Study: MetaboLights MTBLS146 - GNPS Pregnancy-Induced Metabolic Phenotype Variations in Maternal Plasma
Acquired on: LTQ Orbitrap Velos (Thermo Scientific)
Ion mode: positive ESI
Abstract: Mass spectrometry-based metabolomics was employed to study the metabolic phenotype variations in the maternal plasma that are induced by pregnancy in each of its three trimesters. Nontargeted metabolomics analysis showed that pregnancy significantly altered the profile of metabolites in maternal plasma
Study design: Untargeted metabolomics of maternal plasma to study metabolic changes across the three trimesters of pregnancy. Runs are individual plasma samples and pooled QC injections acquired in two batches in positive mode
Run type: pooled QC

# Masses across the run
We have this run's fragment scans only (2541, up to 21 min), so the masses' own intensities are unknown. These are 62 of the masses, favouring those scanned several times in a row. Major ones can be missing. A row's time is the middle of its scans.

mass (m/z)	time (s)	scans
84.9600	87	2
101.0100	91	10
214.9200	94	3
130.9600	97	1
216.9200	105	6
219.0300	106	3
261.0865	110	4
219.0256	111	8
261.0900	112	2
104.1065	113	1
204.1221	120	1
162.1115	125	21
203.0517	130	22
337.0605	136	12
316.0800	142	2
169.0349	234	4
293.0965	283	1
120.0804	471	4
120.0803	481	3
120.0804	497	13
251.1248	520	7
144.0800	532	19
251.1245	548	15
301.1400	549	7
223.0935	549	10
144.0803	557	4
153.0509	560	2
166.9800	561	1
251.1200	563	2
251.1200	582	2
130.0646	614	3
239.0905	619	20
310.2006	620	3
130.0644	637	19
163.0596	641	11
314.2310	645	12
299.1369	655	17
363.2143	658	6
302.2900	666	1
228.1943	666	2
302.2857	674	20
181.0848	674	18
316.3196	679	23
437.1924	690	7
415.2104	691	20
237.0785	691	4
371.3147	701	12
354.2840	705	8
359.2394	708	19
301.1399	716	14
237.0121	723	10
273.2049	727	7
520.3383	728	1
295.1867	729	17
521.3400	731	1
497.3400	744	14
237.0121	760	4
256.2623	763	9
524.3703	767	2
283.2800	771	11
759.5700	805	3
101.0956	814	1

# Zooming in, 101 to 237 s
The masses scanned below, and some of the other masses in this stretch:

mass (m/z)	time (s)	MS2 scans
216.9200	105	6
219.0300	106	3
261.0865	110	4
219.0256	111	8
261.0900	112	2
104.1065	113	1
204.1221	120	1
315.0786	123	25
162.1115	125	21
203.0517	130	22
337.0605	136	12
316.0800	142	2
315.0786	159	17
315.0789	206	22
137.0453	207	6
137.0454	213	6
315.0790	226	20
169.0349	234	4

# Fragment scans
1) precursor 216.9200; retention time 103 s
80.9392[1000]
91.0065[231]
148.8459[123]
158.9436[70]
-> Likely inorganic or metal-containing ion. Estimated probability 0.65.

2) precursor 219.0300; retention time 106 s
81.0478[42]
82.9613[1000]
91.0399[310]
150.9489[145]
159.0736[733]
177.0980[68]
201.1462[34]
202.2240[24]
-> Likely inorganic or metal-containing ion. A better scan would help confirm this. Estimated probability 0.78.

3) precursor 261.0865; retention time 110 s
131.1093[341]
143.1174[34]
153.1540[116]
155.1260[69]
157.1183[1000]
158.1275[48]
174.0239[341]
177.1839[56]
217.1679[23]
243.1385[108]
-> Composition C8H18N2NaO4S+; not identified further. A better scan would help confirm this.

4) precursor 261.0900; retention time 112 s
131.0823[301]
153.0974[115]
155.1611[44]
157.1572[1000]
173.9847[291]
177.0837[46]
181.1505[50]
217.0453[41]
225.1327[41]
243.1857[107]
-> Best ion formula, uncertain: C8H18N2NaO4S+. A better scan would help confirm this. Some main peaks are unassigned, so the spectrum may be mixed.

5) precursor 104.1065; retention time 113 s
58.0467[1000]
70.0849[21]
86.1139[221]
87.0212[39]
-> Best ion formula, uncertain: C5H14NO+. A better scan would help confirm this. Some main peaks are unassigned, so the spectrum may be mixed.

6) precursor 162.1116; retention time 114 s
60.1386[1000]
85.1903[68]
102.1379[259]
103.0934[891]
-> Best ion formula, uncertain: C7H16NO3+. A better scan would help confirm this. Some main peaks are unassigned, so the spectrum may be mixed.

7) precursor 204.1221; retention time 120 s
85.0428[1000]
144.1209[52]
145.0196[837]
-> Best ion formula, uncertain: C9H18NO4+. A better scan would help confirm this. Some main peaks are unassigned, so the spectrum may be mixed.

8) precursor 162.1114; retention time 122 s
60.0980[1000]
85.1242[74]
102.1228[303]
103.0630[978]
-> Best ion formula, uncertain: C7H16NO3+. A better scan would help confirm this. Some main peaks are unassigned, so the spectrum may be mixed.

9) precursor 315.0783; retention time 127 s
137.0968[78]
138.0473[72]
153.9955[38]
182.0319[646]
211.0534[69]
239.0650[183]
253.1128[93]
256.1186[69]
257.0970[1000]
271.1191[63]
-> Best ion formula, uncertain: C10H16N2NaO8+. A better scan would help confirm this. Some main peaks are unassigned, so the spectrum may be mixed.

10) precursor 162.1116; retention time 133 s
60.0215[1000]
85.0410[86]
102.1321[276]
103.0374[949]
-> Best ion formula, uncertain: C7H16NO3+. A better scan would help confirm this. Some main peaks are unassigned, so the spectrum may be mixed.

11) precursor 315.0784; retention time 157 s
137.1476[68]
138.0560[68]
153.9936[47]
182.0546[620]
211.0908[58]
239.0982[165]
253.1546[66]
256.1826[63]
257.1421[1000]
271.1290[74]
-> Best ion formula, uncertain: C10H16N2NaO8+. A better scan would help confirm this. Some main peaks are unassigned, so the spectrum may be mixed.

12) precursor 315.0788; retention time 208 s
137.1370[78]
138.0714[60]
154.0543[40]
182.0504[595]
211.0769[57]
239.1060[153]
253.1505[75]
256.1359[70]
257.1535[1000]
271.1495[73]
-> Best ion formula, uncertain: C10H16N2NaO8+. A better scan would help confirm this. Some main peaks are unassigned, so the spectrum may be mixed.

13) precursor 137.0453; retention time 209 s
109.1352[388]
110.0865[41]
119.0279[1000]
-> Best ion formula, uncertain: C5H5N4O+. A better scan would help confirm this. Some main peaks are unassigned, so the spectrum may be mixed.

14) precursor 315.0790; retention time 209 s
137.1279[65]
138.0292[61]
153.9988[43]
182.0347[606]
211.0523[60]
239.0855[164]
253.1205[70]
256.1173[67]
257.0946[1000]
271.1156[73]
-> Best ion formula, uncertain: C10H16N2NaO8+. A better scan would help confirm this. Some main peaks are unassigned, so the spectrum may be mixed.

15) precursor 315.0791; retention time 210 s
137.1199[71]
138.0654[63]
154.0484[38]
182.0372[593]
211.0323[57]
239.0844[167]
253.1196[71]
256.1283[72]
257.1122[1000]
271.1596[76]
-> Best ion formula, uncertain: C10H16N2NaO8+. A better scan would help confirm this. Some main peaks are unassigned, so the spectrum may be mixed.

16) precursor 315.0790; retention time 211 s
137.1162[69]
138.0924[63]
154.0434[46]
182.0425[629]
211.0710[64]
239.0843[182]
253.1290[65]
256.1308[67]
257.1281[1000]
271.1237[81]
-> Best ion formula, uncertain: C10H16N2NaO8+. A better scan would help confirm this. Some main peaks are unassigned, so the spectrum may be mixed.

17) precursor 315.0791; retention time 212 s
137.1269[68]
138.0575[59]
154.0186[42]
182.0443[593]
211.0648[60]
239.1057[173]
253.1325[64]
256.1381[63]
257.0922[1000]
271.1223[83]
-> Best ion formula, uncertain: C10H16N2NaO8+. Some main peaks are unassigned, so the spectrum may be mixed.

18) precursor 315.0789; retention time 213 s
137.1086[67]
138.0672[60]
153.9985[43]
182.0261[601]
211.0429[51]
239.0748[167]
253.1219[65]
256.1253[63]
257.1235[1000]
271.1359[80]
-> Best ion formula, uncertain: C10H16N2NaO8+. A better scan would help confirm this. Some main peaks are unassigned, so the spectrum may be mixed.

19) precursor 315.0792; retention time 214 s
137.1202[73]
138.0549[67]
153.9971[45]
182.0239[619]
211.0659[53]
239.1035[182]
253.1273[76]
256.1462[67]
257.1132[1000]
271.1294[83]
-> Composition C10H16N2NaO8+; not identified further. A better scan would help confirm this. Some main peaks are unassigned, so the spectrum may be mixed.

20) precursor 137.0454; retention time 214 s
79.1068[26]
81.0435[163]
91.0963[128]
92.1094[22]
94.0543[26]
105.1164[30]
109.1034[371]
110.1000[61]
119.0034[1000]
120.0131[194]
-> Best ion formula, uncertain: C5H5N4O+. A better scan would help confirm this. Some main peaks are unassigned, so the spectrum may be mixed.

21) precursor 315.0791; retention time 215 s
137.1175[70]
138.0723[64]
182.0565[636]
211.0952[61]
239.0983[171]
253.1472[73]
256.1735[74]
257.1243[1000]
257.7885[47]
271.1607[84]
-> Composition C10H16N2NaO8+; not identified further. A better scan would help confirm this. Some main peaks are unassigned, so the spectrum may be mixed.

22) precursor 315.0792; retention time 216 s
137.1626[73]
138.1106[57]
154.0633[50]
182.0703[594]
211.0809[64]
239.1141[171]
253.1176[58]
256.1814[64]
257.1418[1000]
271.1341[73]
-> Composition C10H16N2NaO8+; not identified further. A better scan would help confirm this. Some main peaks are unassigned, so the spectrum may be mixed.

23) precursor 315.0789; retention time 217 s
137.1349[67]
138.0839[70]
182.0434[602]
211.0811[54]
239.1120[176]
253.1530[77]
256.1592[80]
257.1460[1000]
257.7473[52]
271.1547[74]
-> Best ion formula, uncertain: C10H16N2NaO8+. A better scan would help confirm this. Some main peaks are unassigned, so the spectrum may be mixed.

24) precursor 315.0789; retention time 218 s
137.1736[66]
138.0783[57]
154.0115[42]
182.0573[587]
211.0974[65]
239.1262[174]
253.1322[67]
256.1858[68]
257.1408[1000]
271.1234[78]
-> Best ion formula, uncertain: C10H16N2NaO8+. A better scan would help confirm this. Some main peaks are unassigned, so the spectrum may be mixed.

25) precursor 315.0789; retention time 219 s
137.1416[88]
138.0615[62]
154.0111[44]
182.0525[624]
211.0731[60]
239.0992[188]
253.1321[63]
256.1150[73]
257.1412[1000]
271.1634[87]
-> Best ion formula, uncertain: C10H16N2NaO8+. A better scan would help confirm this. Some main peaks are unassigned, so the spectrum may be mixed.

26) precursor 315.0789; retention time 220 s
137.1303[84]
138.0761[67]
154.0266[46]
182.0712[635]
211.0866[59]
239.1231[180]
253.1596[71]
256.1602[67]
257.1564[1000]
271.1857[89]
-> Best ion formula, uncertain: C10H16N2NaO8+. A better scan would help confirm this. Some main peaks are unassigned, so the spectrum may be mixed.

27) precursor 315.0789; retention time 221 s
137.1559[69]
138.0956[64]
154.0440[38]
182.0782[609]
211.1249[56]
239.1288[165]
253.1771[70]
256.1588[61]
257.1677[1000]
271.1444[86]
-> Composition C10H16N2NaO8+; not identified further. A better scan would help confirm this. Some main peaks are unassigned, so the spectrum may be mixed.

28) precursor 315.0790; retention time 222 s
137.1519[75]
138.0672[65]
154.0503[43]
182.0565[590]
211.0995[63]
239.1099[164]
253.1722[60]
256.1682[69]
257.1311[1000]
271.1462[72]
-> Best ion formula, uncertain: C10H16N2NaO8+. A better scan would help confirm this. Some main peaks are unassigned, so the spectrum may be mixed.

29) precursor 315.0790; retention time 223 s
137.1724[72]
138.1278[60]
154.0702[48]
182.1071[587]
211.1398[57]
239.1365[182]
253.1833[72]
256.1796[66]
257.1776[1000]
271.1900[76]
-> Best ion formula, uncertain: C10H16N2NaO8+. A better scan would help confirm this. Some main peaks are unassigned, so the spectrum may be mixed.

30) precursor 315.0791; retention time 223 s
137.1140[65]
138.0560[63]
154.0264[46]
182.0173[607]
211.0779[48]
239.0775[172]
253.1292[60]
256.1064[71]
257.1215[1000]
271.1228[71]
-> Best ion formula, uncertain: C10H16N2NaO8+. A better scan would help confirm this. Some main peaks are unassigned, so the spectrum may be mixed.

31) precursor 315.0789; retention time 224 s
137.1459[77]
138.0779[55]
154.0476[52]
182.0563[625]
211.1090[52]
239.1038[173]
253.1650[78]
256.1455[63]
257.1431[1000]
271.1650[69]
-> Composition C10H16N2NaO8+; not identified further. A better scan would help confirm this. Some main peaks are unassigned, so the spectrum may be mixed.

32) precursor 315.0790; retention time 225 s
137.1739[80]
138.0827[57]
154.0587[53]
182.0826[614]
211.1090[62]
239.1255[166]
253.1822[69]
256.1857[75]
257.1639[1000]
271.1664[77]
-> Composition C10H16N2NaO8+; not identified further. A better scan would help confirm this. Some main peaks are unassigned, so the spectrum may be mixed.

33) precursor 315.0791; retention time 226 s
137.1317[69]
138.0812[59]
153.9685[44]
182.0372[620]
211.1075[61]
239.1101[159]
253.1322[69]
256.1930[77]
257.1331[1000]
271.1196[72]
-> Composition C10H16N2NaO8+; not identified further. A better scan would help confirm this. Some main peaks are unassigned, so the spectrum may be mixed.

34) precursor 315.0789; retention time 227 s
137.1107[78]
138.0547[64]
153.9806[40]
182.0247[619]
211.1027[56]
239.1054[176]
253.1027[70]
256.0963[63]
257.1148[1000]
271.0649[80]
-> Composition C10H16N2NaO8+; not identified further. A better scan would help confirm this. Some main peaks are unassigned, so the spectrum may be mixed.

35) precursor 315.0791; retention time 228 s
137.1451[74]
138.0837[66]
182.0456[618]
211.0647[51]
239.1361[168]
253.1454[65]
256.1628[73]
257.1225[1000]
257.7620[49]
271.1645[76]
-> Composition C10H16N2NaO8+; not identified further. A better scan would help confirm this. Some main peaks are unassigned, so the spectrum may be mixed.

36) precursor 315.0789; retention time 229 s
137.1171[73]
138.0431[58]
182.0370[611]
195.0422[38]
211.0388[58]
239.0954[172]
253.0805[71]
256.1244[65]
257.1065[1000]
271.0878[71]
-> Composition C10H16N2NaO8+; not identified further. A better scan would help confirm this. Some main peaks are unassigned, so the spectrum may be mixed.

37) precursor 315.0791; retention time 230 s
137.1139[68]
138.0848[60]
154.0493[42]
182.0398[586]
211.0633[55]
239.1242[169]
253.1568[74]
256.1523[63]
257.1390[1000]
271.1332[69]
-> Composition C10H16N2NaO8+; not identified further. A better scan would help confirm this. Some main peaks are unassigned, so the spectrum may be mixed.

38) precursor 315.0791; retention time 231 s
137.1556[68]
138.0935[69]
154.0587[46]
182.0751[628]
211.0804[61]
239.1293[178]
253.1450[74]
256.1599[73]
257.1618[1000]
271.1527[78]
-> Composition C10H16N2NaO8+; not identified further. A better scan would help confirm this. Some main peaks are unassigned, so the spectrum may be mixed.

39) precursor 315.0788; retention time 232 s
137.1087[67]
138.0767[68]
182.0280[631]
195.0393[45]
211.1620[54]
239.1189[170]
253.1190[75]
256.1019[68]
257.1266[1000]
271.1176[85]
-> Composition C10H16N2NaO8+; not identified further. A better scan would help confirm this. Some main peaks are unassigned, so the spectrum may be mixed.

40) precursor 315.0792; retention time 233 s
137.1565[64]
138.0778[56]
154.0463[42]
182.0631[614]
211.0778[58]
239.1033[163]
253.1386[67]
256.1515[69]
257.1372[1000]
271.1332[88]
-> Composition C10H16N2NaO8+; not identified further. A better scan would help confirm this. Some main peaks are unassigned, so the spectrum may be mixed.

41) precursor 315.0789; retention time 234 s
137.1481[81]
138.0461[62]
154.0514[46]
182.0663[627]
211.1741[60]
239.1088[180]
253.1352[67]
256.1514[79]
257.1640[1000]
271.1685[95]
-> Composition C10H16N2NaO8+; not identified further. A better scan would help confirm this. Some main peaks are unassigned, so the spectrum may be mixed.

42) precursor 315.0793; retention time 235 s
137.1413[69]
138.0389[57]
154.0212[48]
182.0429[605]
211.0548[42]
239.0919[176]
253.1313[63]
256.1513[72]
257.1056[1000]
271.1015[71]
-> Best ion formula, uncertain: C10H16N2NaO8+. A better scan would help confirm this. Some main peaks are unassigned, so the spectrum may be mixed.

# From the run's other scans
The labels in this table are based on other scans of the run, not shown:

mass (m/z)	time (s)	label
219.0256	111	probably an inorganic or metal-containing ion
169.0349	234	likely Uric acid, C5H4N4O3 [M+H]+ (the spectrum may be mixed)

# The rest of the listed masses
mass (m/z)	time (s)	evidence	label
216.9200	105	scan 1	probably an inorganic or metal-containing ion
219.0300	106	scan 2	probably an inorganic or metal-containing ion
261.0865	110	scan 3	probably C8H18N2NaO4S+
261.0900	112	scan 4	tentatively C8H18N2NaO4S+ (the spectrum may be mixed)
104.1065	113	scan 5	tentatively C5H14NO+ (the spectrum may be mixed)
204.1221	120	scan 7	tentatively C9H18NO4+ (the spectrum may be mixed)
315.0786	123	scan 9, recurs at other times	tentatively C10H16N2NaO8+ (the spectrum may be mixed) (perhaps background, or a peak's tail)
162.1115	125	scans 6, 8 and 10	tentatively C7H16NO3+ (the spectrum may be mixed)
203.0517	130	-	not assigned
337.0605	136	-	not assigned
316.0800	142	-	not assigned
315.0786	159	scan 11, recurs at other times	tentatively C10H16N2NaO8+ (the spectrum may be mixed) (perhaps background, or a peak's tail)
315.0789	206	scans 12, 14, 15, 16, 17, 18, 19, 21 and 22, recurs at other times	tentatively C10H16N2NaO8+ (the spectrum may be mixed) (perhaps background, or a peak's tail)
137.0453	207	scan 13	tentatively C5H5N4O+ (the spectrum may be mixed)
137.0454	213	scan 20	tentatively C5H5N4O+ (the spectrum may be mixed)
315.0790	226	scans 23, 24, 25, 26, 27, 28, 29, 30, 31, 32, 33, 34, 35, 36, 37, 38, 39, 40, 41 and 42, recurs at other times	tentatively C10H16N2NaO8+ (the spectrum may be mixed) (perhaps background, or a peak's tail)